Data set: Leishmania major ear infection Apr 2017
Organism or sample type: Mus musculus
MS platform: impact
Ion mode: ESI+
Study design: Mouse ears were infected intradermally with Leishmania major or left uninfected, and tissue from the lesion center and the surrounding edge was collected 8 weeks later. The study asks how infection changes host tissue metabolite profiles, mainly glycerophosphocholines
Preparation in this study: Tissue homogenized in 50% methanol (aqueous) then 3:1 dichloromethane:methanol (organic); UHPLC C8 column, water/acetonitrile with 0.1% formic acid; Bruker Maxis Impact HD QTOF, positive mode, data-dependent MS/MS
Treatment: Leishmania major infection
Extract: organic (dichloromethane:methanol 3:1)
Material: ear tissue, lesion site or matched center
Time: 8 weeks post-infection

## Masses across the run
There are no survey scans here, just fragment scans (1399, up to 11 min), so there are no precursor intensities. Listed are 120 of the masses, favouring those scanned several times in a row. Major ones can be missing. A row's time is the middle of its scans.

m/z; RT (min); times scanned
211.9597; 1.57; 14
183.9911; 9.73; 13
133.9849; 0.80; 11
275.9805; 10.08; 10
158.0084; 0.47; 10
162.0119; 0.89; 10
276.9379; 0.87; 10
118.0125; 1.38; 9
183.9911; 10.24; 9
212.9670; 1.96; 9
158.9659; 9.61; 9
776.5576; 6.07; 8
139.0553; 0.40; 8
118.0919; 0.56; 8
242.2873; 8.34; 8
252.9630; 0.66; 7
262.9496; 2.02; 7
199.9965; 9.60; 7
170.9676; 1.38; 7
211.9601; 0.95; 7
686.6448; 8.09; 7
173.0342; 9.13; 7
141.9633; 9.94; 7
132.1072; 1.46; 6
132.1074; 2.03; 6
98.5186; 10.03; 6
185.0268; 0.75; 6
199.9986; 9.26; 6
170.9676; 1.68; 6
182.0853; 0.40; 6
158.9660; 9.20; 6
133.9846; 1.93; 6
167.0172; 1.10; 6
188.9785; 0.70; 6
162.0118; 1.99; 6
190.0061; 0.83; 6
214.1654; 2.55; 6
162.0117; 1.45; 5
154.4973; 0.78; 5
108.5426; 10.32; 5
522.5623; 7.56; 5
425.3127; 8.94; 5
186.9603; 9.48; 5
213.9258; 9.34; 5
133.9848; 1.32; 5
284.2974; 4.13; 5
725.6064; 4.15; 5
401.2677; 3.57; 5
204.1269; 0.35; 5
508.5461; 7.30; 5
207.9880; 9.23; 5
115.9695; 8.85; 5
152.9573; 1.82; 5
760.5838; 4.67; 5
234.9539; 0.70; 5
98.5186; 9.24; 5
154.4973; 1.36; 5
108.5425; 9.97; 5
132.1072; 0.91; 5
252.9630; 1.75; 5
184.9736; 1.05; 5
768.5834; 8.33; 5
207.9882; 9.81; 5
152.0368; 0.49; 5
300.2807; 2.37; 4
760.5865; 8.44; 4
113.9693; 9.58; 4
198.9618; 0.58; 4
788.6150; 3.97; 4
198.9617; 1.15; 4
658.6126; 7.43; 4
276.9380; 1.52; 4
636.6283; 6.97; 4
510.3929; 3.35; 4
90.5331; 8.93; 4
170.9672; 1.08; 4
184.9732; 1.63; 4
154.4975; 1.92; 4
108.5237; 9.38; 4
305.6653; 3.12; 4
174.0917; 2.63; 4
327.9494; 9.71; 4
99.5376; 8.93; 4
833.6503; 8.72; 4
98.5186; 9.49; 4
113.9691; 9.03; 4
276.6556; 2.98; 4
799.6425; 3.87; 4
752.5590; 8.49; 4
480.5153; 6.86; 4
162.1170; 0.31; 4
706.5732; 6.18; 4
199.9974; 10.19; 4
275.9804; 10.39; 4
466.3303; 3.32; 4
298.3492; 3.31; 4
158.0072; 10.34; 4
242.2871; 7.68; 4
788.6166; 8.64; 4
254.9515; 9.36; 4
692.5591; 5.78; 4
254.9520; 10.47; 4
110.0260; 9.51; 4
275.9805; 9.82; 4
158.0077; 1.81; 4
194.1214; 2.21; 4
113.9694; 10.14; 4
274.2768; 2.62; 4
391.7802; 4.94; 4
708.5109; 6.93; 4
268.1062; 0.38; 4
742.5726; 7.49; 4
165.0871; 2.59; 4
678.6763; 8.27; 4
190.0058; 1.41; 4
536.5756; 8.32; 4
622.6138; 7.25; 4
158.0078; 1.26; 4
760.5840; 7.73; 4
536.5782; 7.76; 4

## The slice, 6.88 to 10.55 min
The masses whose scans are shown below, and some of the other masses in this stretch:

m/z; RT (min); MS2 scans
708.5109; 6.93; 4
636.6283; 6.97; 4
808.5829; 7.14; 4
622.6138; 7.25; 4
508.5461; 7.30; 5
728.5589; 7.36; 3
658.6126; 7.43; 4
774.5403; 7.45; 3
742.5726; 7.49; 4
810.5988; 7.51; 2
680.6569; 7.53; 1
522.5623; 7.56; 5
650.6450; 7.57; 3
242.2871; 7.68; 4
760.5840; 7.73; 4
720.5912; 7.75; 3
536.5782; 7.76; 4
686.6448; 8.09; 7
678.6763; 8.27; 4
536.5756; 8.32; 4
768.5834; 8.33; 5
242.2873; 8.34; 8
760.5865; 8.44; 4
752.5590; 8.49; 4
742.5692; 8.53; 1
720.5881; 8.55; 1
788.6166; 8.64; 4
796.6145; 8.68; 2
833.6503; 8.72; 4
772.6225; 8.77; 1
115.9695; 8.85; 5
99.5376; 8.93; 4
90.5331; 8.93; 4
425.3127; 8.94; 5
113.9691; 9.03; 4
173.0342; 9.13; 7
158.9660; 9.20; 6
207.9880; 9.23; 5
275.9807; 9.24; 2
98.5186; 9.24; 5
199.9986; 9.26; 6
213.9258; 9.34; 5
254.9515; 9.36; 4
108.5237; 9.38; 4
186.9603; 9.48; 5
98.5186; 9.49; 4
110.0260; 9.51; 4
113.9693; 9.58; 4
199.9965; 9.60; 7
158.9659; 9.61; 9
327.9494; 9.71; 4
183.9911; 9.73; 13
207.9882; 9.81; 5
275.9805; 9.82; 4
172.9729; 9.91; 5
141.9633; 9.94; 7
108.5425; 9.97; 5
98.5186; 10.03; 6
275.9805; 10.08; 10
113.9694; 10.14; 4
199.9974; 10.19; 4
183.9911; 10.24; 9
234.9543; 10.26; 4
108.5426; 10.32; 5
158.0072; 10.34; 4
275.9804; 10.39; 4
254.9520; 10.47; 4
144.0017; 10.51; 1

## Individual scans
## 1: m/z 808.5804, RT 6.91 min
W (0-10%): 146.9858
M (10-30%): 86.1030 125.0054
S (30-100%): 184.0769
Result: Lipid PC 38:5 (C46H82NO8P, [M+H]+); chains and positions are not fixed.
Peak formulas, by exact mass: m/z 146.9858 C4H4O4P+; m/z 184.0769 C12H10NO+

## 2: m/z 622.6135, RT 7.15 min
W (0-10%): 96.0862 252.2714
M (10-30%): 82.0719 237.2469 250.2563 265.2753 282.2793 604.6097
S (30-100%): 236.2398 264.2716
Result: Level 3: Cer 40:1;O2 | C40H79NO3 | [M+H]+. Only the total of carbons and double bonds is known.
Peak formulas, by exact mass: m/z 236.2398 C16H30N+; m/z 250.2563 C17H32N+; m/z 252.2714 C17H34N+; m/z 264.2716 C18H34N+; m/z 282.2793 C18H36NO+; m/z 604.6097 C40H78NO2+ (H2O lost)

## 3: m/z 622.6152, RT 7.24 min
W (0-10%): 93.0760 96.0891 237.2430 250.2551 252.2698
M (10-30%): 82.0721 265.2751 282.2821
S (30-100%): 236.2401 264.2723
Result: ceramide; Cer 40:1;O2; C40H79NO3; [M+H]+.
Peak formulas, by exact mass: m/z 236.2401 C16H30N+; m/z 250.2551 C17H32N+; m/z 252.2698 C17H34N+; m/z 264.2723 C18H34N+; m/z 282.2821 C18H36NO+

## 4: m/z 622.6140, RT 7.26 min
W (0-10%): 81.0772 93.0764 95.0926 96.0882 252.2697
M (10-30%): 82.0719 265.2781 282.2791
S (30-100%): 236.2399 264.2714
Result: ceramide; Cer 40:1;O2; C40H79NO3; [M+H]+.
Peak formulas, by exact mass: m/z 236.2399 C16H30N+; m/z 252.2697 C17H34N+; m/z 264.2714 C18H34N+; m/z 282.2791 C18H36NO+

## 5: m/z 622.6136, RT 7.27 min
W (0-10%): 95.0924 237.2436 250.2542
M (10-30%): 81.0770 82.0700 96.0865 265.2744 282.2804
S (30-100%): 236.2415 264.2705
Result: Lipid: Cer 18:1;O2/22:0 (C40H79NO3, [M+H]+).
Peak formulas, by exact mass: m/z 250.2542 C17H32N+; m/z 264.2705 C18H34N+; m/z 282.2804 C18H36NO+

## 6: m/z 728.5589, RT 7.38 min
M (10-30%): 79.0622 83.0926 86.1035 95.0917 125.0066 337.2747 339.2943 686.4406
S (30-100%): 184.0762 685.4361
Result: Ion formula C41H79NO7P+; adduct and structure open. Likely class: Glycerophospholipids.
Peak formulas, by exact mass: m/z 184.0762 C12H10NO+; m/z 337.2747 C21H37O3+

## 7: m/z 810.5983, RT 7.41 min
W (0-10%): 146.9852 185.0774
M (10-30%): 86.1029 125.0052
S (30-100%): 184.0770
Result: Ion C46H85NO8P+, likely [M+H]+ of C46H84NO8P; structure open. Likely class: Glycerophospholipids.
Peak formulas, by exact mass: m/z 146.9852 C4H4O4P+; m/z 184.0770 C12H10NO+

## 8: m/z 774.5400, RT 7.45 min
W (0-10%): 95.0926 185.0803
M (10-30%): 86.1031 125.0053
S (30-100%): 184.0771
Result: Ion formula C43H78NNaO7P+; adduct and structure open. Likely class: Glycerophospholipids. Another ion of the same compound would help confirm this.
Peak formulas, by exact mass: m/z 184.0771 C12H10NO+

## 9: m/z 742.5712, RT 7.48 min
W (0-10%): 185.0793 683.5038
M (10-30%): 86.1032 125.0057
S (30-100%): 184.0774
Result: Ion formula C40H82NNaO7P+; adduct and structure open. Likely class: Glycerophospholipids. Another ion of the same compound would help confirm this.
Peak formulas, by exact mass: m/z 184.0774 C12H10NO+; m/z 683.5038 C37H73NaO7P+ (C3H9N lost)

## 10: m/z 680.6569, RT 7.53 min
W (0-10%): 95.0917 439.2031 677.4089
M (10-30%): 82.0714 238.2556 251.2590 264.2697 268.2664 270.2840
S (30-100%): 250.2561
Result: Ion C43H86NO4+, likely [M+H]+ of C43H85NO4; structure open. Likely class: Sphingolipids.
Peak formulas, by exact mass: m/z 238.2556 C16H32N+; m/z 250.2561 C17H32N+; m/z 264.2697 C18H34N+; m/z 268.2664 C17H34NO+

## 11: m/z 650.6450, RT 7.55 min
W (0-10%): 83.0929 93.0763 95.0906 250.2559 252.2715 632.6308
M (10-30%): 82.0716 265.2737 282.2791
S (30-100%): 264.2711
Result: Level 3: Cer 18:1;O2/24:0 | C42H83NO3 | [M+H]+.
Peak formulas, by exact mass: m/z 250.2559 C17H32N+; m/z 252.2715 C17H34N+; m/z 264.2711 C18H34N+; m/z 282.2791 C18H36NO+

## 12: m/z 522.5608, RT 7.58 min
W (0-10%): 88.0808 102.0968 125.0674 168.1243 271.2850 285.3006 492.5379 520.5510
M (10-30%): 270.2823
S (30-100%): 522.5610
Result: Tentative composition C35H72NO+.

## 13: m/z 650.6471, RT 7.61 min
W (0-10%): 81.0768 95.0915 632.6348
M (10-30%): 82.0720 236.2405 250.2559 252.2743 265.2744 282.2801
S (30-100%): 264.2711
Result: Level 3: Cer 18:1;O2/24:0 | C42H83NO3 | [M+H]+. Double-bond positions are not determined.
Peak formulas, by exact mass: m/z 236.2405 C16H30N+; m/z 250.2559 C17H32N+; m/z 264.2711 C18H34N+; m/z 282.2801 C18H36NO+; m/z 632.6348 C42H82NO2+ (H2O lost)

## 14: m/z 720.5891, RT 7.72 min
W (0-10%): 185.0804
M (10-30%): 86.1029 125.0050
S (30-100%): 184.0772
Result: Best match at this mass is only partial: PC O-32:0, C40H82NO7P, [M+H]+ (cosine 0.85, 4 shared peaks).

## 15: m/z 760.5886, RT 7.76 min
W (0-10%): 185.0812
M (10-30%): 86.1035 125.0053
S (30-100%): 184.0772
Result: Ion C42H83NO8P+, likely [M+H]+ of C42H82NO8P; structure open.
Peak formulas, by exact mass: m/z 184.0772 C12H10NO+

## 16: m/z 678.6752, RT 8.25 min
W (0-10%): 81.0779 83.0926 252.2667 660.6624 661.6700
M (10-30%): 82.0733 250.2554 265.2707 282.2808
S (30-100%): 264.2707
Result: Lipid: Cer 18:1;O2/26:0 (C44H87NO3, [M+H]+). Double-bond positions are not determined.
Peak formulas, by exact mass: m/z 250.2554 C17H32N+; m/z 264.2707 C18H34N+; m/z 282.2808 C18H36NO+

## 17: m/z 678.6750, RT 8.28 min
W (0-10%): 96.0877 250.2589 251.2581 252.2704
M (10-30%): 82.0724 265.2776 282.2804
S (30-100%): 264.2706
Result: [M+H]+ of Cer 18:1;O2/26:0, C44H87NO3 (rule-based lipid annotation).
Peak formulas, by exact mass: m/z 252.2704 C17H34N+; m/z 264.2706 C18H34N+; m/z 282.2804 C18H36NO+

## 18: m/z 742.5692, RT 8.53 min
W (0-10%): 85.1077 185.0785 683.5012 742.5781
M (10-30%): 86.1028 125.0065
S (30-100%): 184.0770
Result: Ion formula C40H82NNaO7P+; adduct and structure open. Likely class: Glycerophospholipids. Another ion of the same compound would help confirm this.
Peak formulas, by exact mass: m/z 184.0770 C12H10NO+; m/z 683.5012 C37H73NaO7P+ (C3H9N lost); m/z 742.5781 C40H82NNaO7P+ precursor

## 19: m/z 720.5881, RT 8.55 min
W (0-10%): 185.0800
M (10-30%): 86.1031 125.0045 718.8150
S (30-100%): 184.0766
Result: Ion C40H83NO7P+, likely [M+H]+ of C40H82NO7P; structure open. Likely class: Glycerophospholipids.
Peak formulas, by exact mass: m/z 184.0766 C12H10NO+

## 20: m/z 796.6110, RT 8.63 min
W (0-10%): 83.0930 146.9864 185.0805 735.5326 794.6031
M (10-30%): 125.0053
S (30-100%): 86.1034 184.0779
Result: Tentative composition C46H85NO7P+. What was isolated is the M+2 isotope of that ion.

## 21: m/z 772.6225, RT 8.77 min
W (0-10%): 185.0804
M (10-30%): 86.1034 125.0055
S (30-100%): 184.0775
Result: Ion C44H87NO7P+, likely [M+H]+ of C44H86NO7P; structure open. Likely class: Glycerophospholipids.
Peak formulas, by exact mass: m/z 184.0775 C12H10NO+

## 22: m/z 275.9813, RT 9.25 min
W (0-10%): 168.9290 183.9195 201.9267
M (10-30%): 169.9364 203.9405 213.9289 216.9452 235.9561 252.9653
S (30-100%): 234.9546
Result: Reads as inorganic or metal-containing ion. This scan alone may not settle the call.

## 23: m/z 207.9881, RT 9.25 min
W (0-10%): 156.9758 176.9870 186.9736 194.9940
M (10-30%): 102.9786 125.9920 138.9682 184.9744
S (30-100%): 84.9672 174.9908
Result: Reads as inorganic or metal-containing ion.

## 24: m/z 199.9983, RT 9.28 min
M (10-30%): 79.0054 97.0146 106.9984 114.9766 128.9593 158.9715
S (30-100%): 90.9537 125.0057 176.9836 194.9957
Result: Reads as inorganic or metal-containing ion. This scan alone may not settle the call.

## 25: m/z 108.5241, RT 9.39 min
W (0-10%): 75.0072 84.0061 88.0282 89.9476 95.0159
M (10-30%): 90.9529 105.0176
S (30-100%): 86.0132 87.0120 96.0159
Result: Not annotated.

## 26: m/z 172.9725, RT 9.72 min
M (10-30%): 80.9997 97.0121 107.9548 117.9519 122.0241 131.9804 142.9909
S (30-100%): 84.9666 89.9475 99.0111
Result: No annotation.

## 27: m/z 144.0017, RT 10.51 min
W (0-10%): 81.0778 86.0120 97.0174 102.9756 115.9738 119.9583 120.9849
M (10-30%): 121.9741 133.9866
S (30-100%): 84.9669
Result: Reads as inorganic or metal-containing ion.

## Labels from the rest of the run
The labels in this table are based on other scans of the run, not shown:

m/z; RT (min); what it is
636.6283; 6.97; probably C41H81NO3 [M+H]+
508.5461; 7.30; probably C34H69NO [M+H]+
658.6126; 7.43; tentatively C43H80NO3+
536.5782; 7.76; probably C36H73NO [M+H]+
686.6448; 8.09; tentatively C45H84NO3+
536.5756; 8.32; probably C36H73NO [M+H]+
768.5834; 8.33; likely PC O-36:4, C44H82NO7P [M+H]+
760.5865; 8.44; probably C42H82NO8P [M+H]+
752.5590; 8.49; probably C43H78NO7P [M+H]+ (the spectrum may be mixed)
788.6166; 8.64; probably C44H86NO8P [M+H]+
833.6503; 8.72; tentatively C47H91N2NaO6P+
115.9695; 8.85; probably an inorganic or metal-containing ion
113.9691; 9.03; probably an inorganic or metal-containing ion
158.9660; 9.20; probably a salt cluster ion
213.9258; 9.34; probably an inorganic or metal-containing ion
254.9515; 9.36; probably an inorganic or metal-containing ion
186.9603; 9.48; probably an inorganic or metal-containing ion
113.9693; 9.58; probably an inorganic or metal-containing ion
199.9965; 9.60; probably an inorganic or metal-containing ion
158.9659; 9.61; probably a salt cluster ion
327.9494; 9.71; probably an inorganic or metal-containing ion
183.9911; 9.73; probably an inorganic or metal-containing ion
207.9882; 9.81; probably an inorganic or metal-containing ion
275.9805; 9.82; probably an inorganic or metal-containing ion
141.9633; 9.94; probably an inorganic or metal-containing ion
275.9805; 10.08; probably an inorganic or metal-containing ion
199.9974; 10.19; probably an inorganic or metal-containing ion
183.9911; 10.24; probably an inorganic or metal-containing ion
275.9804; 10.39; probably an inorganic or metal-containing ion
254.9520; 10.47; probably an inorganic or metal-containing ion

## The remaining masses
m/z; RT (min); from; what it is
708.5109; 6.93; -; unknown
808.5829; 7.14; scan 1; PC 38:5, C46H82NO8P [M+H]+
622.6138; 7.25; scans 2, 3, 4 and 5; Cer 40:1;O2, C40H79NO3 [M+H]+
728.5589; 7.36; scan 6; C41H79NO7P+
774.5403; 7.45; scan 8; probably C43H78NNaO7P+
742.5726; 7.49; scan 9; probably C40H82NNaO7P+
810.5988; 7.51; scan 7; probably C46H84NO8P [M+H]+
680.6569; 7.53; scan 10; probably C43H85NO4 [M+H]+
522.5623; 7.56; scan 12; tentatively C35H72NO+
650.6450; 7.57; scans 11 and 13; Cer 18:1;O2/24:0, C42H83NO3 [M+H]+
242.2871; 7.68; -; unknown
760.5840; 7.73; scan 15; probably C42H82NO8P [M+H]+
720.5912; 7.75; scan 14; unknown
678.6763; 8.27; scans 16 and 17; Cer 18:1;O2/26:0, C44H87NO3 [M+H]+
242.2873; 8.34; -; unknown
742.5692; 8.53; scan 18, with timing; probably [M+Na]+ of the molecule that gives 720.5881 (C40H82NO7P)
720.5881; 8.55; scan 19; probably C40H82NO7P [M+H]+
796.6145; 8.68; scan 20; perhaps an isotope peak of C46H85NO7P+
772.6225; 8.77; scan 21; probably C44H86NO7P [M+H]+
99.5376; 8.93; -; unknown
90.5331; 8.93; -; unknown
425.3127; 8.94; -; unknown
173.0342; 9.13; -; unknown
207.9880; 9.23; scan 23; probably an inorganic or metal-containing ion
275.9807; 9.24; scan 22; probably an inorganic or metal-containing ion
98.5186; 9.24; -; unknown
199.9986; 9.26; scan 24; probably an inorganic or metal-containing ion
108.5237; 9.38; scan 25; unknown
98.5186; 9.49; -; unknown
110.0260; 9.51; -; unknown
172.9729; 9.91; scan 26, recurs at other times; unknown (perhaps background, or a peak's tail)
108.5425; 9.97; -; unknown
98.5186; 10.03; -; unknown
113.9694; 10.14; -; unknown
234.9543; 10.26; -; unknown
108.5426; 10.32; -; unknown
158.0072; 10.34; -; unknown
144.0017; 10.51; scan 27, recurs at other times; probably an inorganic or metal-containing ion (perhaps background, or a peak's tail)

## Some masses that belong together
- At 8.55 min, 2 masses probably come from one molecule, C40H82NO7P: 720.5881 [M+H]+ and 742.5692 [M+Na]+.